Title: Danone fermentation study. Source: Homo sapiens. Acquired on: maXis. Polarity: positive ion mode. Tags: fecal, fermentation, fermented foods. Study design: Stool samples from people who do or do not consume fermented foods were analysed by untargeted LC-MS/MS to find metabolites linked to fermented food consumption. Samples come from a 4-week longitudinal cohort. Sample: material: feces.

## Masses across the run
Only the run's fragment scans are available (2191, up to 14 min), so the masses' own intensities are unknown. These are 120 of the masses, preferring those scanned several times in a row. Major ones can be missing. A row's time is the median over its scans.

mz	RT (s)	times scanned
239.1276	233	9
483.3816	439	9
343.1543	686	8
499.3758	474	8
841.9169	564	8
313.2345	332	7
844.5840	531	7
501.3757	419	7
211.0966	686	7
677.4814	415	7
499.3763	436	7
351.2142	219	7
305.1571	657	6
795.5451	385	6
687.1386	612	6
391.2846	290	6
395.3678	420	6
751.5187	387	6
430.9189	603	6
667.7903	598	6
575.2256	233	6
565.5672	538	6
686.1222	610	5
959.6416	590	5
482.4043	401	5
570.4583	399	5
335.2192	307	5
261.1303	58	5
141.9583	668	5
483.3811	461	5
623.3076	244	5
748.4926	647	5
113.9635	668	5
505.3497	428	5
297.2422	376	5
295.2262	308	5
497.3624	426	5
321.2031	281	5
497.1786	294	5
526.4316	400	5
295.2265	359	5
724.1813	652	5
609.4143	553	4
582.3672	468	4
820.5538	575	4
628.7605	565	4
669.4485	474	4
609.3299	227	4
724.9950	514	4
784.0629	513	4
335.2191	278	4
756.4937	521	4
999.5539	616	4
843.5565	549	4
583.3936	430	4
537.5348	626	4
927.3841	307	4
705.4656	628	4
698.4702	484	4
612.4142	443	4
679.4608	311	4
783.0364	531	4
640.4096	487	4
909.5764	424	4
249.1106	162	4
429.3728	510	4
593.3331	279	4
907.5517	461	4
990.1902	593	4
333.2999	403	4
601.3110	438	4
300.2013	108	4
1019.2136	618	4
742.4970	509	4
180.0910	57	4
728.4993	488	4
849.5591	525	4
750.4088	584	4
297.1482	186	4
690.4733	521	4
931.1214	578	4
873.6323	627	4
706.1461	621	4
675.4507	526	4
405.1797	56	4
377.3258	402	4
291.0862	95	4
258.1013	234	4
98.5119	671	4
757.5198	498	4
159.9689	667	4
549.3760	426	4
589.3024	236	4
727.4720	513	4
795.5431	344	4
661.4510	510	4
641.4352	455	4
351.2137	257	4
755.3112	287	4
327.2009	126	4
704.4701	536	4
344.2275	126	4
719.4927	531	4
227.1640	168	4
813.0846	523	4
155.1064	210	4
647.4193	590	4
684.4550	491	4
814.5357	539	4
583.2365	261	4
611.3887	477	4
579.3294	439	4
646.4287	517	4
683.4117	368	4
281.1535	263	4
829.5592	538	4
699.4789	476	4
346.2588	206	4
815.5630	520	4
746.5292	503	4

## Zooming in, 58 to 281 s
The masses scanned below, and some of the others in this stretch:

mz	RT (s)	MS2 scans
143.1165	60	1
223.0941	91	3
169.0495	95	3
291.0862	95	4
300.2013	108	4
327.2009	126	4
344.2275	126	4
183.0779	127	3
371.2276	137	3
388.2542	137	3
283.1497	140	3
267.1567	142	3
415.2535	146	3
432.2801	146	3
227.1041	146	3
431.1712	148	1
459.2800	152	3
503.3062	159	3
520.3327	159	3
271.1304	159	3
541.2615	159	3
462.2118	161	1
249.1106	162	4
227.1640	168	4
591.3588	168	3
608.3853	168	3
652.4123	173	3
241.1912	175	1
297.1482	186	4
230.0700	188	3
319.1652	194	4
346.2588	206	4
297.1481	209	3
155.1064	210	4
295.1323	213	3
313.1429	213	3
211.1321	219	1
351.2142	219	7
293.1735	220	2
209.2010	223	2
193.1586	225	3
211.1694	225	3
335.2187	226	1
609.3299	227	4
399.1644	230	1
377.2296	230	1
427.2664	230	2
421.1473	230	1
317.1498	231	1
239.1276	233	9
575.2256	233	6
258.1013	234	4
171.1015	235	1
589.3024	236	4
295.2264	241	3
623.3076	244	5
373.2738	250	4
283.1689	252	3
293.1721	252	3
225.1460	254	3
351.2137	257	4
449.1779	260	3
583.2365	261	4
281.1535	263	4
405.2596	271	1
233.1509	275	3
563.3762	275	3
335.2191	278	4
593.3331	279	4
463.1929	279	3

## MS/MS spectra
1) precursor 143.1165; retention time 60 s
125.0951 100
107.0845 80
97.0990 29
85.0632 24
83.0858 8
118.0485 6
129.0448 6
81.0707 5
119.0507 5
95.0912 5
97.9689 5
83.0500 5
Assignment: Small ions: 83.0858 C6H11+. No formula scored well. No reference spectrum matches.

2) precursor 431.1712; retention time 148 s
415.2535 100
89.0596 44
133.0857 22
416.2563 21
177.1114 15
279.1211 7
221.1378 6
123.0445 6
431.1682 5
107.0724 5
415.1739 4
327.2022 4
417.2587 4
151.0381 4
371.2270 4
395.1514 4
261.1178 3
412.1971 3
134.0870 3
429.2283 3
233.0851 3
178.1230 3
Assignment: Small ions: 123.0445 C7H7O2+, 89.0596 C4H9O2+. Commonly read as 89.0596 (polyethylene glycol unit), though other structures fit. No formula scored well. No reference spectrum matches.

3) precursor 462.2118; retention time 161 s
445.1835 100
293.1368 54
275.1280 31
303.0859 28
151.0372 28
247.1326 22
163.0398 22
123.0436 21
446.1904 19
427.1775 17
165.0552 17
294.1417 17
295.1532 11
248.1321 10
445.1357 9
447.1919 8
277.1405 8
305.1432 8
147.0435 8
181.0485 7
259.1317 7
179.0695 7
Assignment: Tentative composition C24H32NO8+. Confidence 0.78.
Peak formulas, by exact mass:
  m/z 446.1904 C24H30O8+•
  m/z 445.1835 C24H29O8+ (NH3 lost)
  m/z 303.0859 C16H15O6+
  m/z 295.1532 C16H23O5+
  m/z 293.1368 C16H21O5+
  m/z 275.1280 C16H19O4+
  m/z 259.1317 C16H19O3+
  m/z 247.1326 C15H19O3+
  m/z 181.0485 C9H9O4+
  m/z 179.0695 C10H11O3+
  m/z 165.0552 C9H9O3+
  m/z 147.0435 C9H7O2+
  m/z 123.0436 C7H7O2+
Chance of each structure for C24H28O8 [M+NH4]+:
  0.32 CC(=O)c1ccc2c(c1)OCCOCCOc1ccc(C(C)=O)cc1OCCOCCO2
  0.68 other

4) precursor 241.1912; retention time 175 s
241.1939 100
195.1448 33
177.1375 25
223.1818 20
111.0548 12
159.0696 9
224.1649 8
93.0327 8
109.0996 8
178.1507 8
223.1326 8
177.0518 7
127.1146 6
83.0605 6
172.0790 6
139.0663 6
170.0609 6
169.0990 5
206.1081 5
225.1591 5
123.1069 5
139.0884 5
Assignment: Neutral losses: NH3 to 224.1649. Small ions: 111.0548 C5H7N2O+, 83.0605 C4H7N2+. No formula scored well. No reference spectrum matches.

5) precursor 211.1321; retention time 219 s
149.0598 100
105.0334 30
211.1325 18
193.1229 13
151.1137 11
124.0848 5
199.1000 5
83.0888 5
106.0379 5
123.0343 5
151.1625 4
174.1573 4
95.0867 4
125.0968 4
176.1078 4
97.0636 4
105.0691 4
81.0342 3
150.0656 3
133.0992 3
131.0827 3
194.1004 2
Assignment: Ion C12H19O3+, likely [M+H]+ of C12H18O3; structure open. A better scan would help confirm this. Confidence 0.79.
Peak formulas, by exact mass:
  m/z 211.1325 precursor
  m/z 193.1229 C12H17O2+ (H2O lost)
  m/z 149.0598 C9H9O2+
  m/z 105.0334 C7H5O+

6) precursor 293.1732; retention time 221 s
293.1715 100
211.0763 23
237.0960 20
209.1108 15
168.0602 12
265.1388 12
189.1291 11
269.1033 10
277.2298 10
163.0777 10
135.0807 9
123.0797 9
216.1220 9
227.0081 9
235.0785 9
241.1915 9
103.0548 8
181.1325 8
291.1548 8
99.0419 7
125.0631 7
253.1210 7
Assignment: Small ions: 135.0807 C9H11O+. No formula scored well. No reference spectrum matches.

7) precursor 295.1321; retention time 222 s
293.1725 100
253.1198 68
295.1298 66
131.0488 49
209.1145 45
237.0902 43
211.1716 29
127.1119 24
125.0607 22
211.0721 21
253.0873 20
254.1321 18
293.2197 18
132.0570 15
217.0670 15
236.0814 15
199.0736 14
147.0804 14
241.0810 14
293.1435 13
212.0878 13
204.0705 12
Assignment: Small ions: 127.1119 C8H15O+. No formula scored well. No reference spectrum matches.

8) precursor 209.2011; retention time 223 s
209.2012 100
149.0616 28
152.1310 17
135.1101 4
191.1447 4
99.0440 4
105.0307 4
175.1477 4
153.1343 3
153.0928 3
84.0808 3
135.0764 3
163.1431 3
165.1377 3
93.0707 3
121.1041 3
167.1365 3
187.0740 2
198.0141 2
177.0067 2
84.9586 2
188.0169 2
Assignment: Tentative composition C13H25N2+. A better scan would help confirm this.

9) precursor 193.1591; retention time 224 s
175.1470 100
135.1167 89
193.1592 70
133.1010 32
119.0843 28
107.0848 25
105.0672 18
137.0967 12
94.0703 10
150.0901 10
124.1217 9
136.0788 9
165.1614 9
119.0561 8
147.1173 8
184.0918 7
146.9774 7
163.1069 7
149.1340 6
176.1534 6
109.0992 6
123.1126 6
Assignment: Ion C13H21O+, likely [M+H]+ of C13H20O; structure open. A better scan would help confirm this. Confidence 0.75.
Peak formulas, by exact mass:
  m/z 193.1592 precursor
  m/z 175.1470 C13H19+ (H2O lost)
  m/z 147.1173 C11H15+ (C2H6O lost)
  m/z 137.0967 C9H13O+ (C4H8 lost)
  m/z 135.1167 C10H15+ (C3H6O lost)
  m/z 133.1010 C10H13+ (C3H8O lost)
  m/z 107.0848 C8H11+ (C5H10O lost)
Chance of each structure for C13H20O [M+H]+:
  0.08 1-(3-methyl-6-prop-1-en-2-ylcyclohex-2-en-1-yl)propan-2-one, C=C(C)C1CCC(C)=CC1CC(C)=O
  0.07 CC(=O)CCC1=C(C)C=CCC1(C)C
  0.85 other

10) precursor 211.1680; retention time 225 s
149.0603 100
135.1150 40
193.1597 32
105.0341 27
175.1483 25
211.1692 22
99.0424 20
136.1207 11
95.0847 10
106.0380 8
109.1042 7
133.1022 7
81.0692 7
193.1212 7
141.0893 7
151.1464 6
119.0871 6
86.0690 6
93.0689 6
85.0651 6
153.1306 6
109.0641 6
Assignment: The ion is C13H23O2+. A better scan would help confirm this. Some main peaks are unassigned, so the spectrum may be mixed.

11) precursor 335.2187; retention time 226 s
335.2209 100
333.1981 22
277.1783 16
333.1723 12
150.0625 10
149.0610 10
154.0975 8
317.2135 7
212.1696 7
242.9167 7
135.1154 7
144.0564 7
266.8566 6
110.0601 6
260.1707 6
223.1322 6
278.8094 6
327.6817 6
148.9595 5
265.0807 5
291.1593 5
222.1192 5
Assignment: Tentative composition C18H32NaO4+. This ion alone may not settle the call.

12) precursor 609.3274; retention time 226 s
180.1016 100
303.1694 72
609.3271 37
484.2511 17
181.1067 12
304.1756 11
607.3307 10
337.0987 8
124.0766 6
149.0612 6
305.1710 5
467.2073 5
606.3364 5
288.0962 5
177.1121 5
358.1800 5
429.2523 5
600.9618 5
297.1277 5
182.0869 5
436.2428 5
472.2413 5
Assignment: Ion C33H45N4O7+, likely [M+H]+ of C33H44N4O7; structure open. Confidence 0.89.
Peak formulas, by exact mass:
  m/z 609.3271 precursor
  m/z 472.2413 C25H34N3O6+
  m/z 467.2073 C27H31O7+
  m/z 436.2428 C22H34N3O6+
  m/z 429.2523 C28H33N2O2+
  m/z 358.1800 C24H24NO2+
  m/z 303.1694 C17H23N2O3+
  m/z 297.1277 C22H17O+
  m/z 288.0962 C14H14N3O4+
  m/z 180.1016 C10H14NO2+
Chance of each structure for C33H44N4O7 [M+H]+:
  0.12 CCC1=C(C)C(Cc2[nH]c(Cc3[nH]c(CC4NC(=O)C(C)=C4CCO)c(C)c3CCC(=O)O)c(CCC(=O)O)c2C)NC1=O
  0.03 CCC1C(=O)NC(Cc2[nH]c(Cc3[nH]c(C=C4NC(=O)C(C)C4CC)c(C)c3CCC(=O)O)c(CCC(=O)O)c2C)C1=CO
  0.85 other

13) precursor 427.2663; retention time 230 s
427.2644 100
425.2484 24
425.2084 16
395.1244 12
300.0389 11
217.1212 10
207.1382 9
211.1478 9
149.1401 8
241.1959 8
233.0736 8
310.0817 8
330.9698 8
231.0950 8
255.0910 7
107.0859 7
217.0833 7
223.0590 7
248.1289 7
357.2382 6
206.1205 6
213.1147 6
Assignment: Small ions: 149.1401 C5H17N4O+, 107.0859 C8H11+. No formula scored well. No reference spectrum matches.

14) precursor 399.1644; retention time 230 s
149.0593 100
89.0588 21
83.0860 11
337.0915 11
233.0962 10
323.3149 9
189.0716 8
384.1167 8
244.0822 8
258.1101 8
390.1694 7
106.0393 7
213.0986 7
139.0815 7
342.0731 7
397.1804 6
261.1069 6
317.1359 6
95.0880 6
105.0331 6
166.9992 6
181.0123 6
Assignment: Tentative composition C19H27O9+. A better scan would help confirm this. Confidence 0.81.
Peak formulas, by exact mass:
  m/z 337.0915 C16H17O8+
  m/z 233.0962 C17H13O+
  m/z 181.0123 C8H5O5+
  m/z 149.0593 C9H9O2+
  m/z 105.0331 C7H5O+
  m/z 89.0588 C4H9O2+
  m/z 83.0860 C6H11+

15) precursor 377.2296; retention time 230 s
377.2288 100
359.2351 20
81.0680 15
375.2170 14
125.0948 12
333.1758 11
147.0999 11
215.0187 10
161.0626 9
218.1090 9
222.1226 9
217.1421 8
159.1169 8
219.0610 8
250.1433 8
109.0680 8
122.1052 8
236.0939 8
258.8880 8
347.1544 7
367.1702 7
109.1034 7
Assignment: Tentative composition C20H34NaO5+. This spectrum alone may not be enough to confirm it.

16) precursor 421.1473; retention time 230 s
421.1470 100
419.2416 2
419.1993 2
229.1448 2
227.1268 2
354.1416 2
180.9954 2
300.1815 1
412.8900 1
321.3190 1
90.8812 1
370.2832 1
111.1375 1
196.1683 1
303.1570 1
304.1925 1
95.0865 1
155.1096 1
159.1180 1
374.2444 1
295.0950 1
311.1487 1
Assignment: Tentative composition C19H26NaO9+. This ion alone may not settle the call.

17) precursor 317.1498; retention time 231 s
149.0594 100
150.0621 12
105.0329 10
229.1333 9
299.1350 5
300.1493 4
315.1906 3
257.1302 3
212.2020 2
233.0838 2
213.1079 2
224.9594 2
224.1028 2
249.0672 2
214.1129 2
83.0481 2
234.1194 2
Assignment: Tentative formulas, best first: C17H21N2O4+, score 0.62. Top candidate: [M+H]+ of C17H20N2O4. Assuming C17H21N2O4+: fragment formulas: 229.1333 C14H17N2O+, 149.0594 C9H9O2+, 105.0329 C7H5O+. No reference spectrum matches.

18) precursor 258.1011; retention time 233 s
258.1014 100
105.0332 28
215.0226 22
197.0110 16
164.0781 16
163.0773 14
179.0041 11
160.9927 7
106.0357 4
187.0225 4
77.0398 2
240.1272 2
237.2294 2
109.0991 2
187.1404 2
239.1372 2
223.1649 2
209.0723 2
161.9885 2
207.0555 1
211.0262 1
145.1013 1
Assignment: Likely calcium adduct ion: CaC10H20NO4+. Confidence 0.52.

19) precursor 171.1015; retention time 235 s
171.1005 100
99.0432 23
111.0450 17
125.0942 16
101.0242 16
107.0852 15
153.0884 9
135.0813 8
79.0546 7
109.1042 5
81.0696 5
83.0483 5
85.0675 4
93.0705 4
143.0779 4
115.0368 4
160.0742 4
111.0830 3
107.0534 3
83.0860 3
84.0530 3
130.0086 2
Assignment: The ion is C9H15O3+. A better scan would help confirm this.

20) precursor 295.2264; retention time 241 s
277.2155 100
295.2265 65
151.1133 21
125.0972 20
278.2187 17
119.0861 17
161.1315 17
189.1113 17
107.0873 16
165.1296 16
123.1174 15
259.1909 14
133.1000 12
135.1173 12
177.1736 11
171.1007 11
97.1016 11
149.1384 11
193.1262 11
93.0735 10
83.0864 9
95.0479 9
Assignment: The ion is C18H31O3+. Confidence 1.00.
Peak formulas, by exact mass:
  m/z 295.2265 precursor
  m/z 277.2155 C18H29O2+ (H2O lost)
  m/z 171.1007 C9H15O3+
  m/z 161.1315 C12H17+
  m/z 135.1173 C10H15+
  m/z 133.1000 C10H13+
  m/z 123.1174 C9H15+
  m/z 119.0861 C9H11+
  m/z 97.1016 C7H13+
  m/z 83.0864 C6H11+

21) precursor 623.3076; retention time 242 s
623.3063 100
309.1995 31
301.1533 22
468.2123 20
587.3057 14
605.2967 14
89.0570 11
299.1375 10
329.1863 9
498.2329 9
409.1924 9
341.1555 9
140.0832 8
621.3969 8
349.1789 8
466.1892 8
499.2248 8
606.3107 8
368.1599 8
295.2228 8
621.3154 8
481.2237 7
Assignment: Formula only (level 4): C36H44F2N2O3S, [M+H]+.
Peak formulas, by exact mass:
  m/z 623.3063 precursor
  m/z 606.3107 C36H44F2N2O2S+•
  m/z 605.2967 C36H43F2N2O2S+ (H2O lost)
  m/z 587.3057 C36H41F2N2O3+
  m/z 499.2248 C33H33F2S+
  m/z 481.2237 C29H33F2NOS+•
  m/z 466.1892 C27H28F2N2OS+•
  m/z 295.2228 C19H29F2+

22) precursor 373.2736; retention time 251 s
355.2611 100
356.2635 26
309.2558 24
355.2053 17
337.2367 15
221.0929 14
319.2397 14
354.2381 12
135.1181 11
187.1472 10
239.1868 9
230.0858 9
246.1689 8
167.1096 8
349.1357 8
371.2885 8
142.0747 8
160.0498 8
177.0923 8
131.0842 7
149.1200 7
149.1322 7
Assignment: The ion is C24H37O3+. Confidence 0.97.
Peak formulas, by exact mass:
  m/z 355.2611 C24H35O2+ (H2O lost)
  m/z 309.2558 C23H33+ (CH2O2 + H2O lost)
  m/z 187.1472 C14H19+
  m/z 149.1322 C11H17+

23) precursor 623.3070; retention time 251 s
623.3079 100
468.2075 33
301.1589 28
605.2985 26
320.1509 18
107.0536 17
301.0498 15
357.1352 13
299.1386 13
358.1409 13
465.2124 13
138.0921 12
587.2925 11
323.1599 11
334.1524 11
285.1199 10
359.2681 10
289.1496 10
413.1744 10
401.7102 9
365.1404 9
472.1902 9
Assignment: Tentative composition C33H43N4O8+. This spectrum alone may not be enough to confirm it. Confidence 0.59.
Peak formulas, by exact mass:
  m/z 623.3079 precursor
  m/z 605.2985 C33H41N4O7+ (H2O lost)
  m/z 465.2124 C25H29N4O5+
  m/z 413.1744 C27H25O4+
  m/z 359.2681 C22H35N2O2+
  m/z 334.1524 C17H22N2O5+•
  m/z 323.1599 C16H23N2O5+
  m/z 320.1509 C20H20N2O2+•
  m/z 299.1386 C17H19N2O3+
  m/z 289.1496 C11H21N4O5+
  m/z 285.1199 C11H17N4O5+
  m/z 138.0921 C8H12NO+

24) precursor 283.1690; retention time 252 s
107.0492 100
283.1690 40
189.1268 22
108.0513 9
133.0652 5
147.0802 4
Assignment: The ion is C19H23O2+. Confidence 1.00.
Peak formulas, by exact mass:
  m/z 283.1690 precursor
  m/z 189.1268 C13H17O+ (C6H6O lost)
  m/z 147.0802 C10H11O+
  m/z 133.0652 C9H9O+
  m/z 107.0492 C7H7O+
Chance of each structure for C19H24O3 [M+H-H2O]+:
  0.10 Centrolobol, Oc1ccc(CCCCC(O)CCc2ccc(O)cc2)cc1
  0.90 other

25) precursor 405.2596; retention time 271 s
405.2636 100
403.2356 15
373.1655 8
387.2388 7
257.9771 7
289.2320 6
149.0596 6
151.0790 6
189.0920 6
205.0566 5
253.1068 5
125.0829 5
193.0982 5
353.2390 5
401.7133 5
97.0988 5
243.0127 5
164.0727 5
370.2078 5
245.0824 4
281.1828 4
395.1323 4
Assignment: No formula scored well. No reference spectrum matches.

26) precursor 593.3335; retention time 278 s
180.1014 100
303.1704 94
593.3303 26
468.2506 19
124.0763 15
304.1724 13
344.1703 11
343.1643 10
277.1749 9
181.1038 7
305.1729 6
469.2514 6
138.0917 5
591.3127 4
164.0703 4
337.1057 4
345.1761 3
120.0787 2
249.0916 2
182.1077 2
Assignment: Ion C33H45N4O6+, likely [M+H]+ of C33H44N4O6; structure open. Confidence 0.97.
Peak formulas, by exact mass:
  m/z 593.3303 precursor
  m/z 344.1703 C14H24N4O6+•
  m/z 343.1643 C19H23N2O4+
  m/z 303.1704 C17H23N2O3+
  m/z 277.1749 C12H25N2O5+
  m/z 180.1014 C10H14NO2+
  m/z 138.0917 C8H12NO+
  m/z 124.0763 C7H10NO+
Chance of each structure for C33H44N4O6 [M+H]+:
  0.47 Urobilinogen, CCC1=C(C)C(Cc2[nH]c(Cc3[nH]c(CC4NC(=O)C(C)=C4CC)c(C)c3CCC(=O)O)c(CCC(=O)O)c2C)NC1=O
  0.14 CCC1=C(C)C(Cc2[nH]c(Cc3[nH]c(CC4NC(=O)C(CC)=C4C)c(C)c3CCC(=O)O)c(CCC(=O)O)c2C)NC1=O
  0.39 other

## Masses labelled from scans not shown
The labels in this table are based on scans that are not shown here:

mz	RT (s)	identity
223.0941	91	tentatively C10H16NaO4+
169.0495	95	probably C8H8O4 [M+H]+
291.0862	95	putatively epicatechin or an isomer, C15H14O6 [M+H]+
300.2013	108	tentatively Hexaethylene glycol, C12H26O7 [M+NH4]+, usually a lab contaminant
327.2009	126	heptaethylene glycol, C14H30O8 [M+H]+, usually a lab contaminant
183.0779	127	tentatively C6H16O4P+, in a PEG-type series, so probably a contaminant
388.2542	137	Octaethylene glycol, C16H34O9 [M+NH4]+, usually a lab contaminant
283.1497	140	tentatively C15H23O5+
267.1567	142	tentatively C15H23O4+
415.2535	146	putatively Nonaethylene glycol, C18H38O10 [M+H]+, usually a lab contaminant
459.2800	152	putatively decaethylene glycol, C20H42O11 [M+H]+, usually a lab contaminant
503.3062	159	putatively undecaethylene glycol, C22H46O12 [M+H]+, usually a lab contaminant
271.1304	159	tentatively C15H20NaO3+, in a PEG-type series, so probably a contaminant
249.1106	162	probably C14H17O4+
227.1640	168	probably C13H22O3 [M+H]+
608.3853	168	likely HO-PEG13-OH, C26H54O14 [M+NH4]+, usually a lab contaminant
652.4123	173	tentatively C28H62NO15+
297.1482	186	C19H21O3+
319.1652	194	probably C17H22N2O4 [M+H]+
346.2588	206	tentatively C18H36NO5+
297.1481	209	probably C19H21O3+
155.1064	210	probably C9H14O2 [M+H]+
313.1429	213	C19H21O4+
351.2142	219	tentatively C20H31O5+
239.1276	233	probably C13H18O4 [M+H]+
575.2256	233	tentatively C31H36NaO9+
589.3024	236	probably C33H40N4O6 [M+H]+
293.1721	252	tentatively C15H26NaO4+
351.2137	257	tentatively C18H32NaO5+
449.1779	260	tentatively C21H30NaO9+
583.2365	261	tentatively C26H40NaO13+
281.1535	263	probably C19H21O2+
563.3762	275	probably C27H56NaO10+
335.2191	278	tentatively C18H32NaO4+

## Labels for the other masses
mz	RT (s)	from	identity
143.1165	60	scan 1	unknown
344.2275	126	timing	probably [M+NH4]+ of the molecule that gives 327.2009 (heptaethylene glycol), usually a lab contaminant
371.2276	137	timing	probably [M+H]+ of the molecule that gives 388.2542 (Octaethylene glycol), usually a lab contaminant
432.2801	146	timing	probably [M+NH4]+ of the molecule that gives 415.2535 (putatively Nonaethylene glycol), usually a lab contaminant
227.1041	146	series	probably a PEG-type polymer or detergent, in a series 44.026 Da apart in neutral mass
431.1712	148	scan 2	unknown
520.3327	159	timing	probably [M+NH4]+ of the molecule that gives 503.3062 (putatively undecaethylene glycol), usually a lab contaminant
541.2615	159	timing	probably [M+K]+ of the molecule that gives 503.3062 (putatively undecaethylene glycol), usually a lab contaminant
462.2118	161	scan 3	tentatively C24H32NO8+
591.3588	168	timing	probably [M+H]+ of the molecule that gives 608.3853 (likely HO-PEG13-OH), usually a lab contaminant
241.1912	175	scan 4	unknown
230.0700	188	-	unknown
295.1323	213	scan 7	unknown
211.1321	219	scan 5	probably C12H18O3 [M+H]+
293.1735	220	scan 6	unknown
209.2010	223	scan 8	tentatively C13H25N2+
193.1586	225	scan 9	probably C13H20O [M+H]+
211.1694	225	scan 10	probably C13H23O2+ (the spectrum may be mixed)
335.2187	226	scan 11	tentatively C18H32NaO4+
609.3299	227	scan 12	probably C33H44N4O7 [M+H]+
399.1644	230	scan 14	tentatively C19H27O9+
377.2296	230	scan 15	tentatively C20H34NaO5+
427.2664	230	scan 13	unknown
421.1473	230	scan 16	tentatively C19H26NaO9+
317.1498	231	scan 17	unknown
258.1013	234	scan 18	probably a calcium adduct ion
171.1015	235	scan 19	probably C9H15O3+
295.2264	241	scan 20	C18H31O3+
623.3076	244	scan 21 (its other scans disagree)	probably C36H44F2N2O3S [M+H]+
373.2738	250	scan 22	C24H37O3+
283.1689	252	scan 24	C19H23O2+
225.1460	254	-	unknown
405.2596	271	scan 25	unknown
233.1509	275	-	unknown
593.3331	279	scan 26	probably C33H44N4O6 [M+H]+
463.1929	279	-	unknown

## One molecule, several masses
- At 126 s, 2 masses probably come from one molecule, heptaethylene glycol (C14H30O8), usually a lab contaminant: 327.2009 [M+H]+ and 344.2275 [M+NH4]+.
- At 137 s, 2 masses probably come from one molecule, Octaethylene glycol (C16H34O9), usually a lab contaminant: 388.2542 [M+NH4]+ and 371.2276 [M+H]+.
- At 146 s, 2 masses probably come from one molecule, putatively Nonaethylene glycol (C18H38O10), usually a lab contaminant: 415.2535 [M+H]+ and 432.2801 [M+NH4]+.
- At 159 s, 3 masses probably come from one molecule, putatively undecaethylene glycol (C22H46O12), usually a lab contaminant: 503.3062 [M+H]+, 520.3327 [M+NH4]+ and 541.2615 [M+K]+.
- At 168 s, 2 masses probably come from one molecule, likely HO-PEG13-OH (C26H54O14), usually a lab contaminant: 608.3853 [M+NH4]+ and 591.3588 [M+H]+.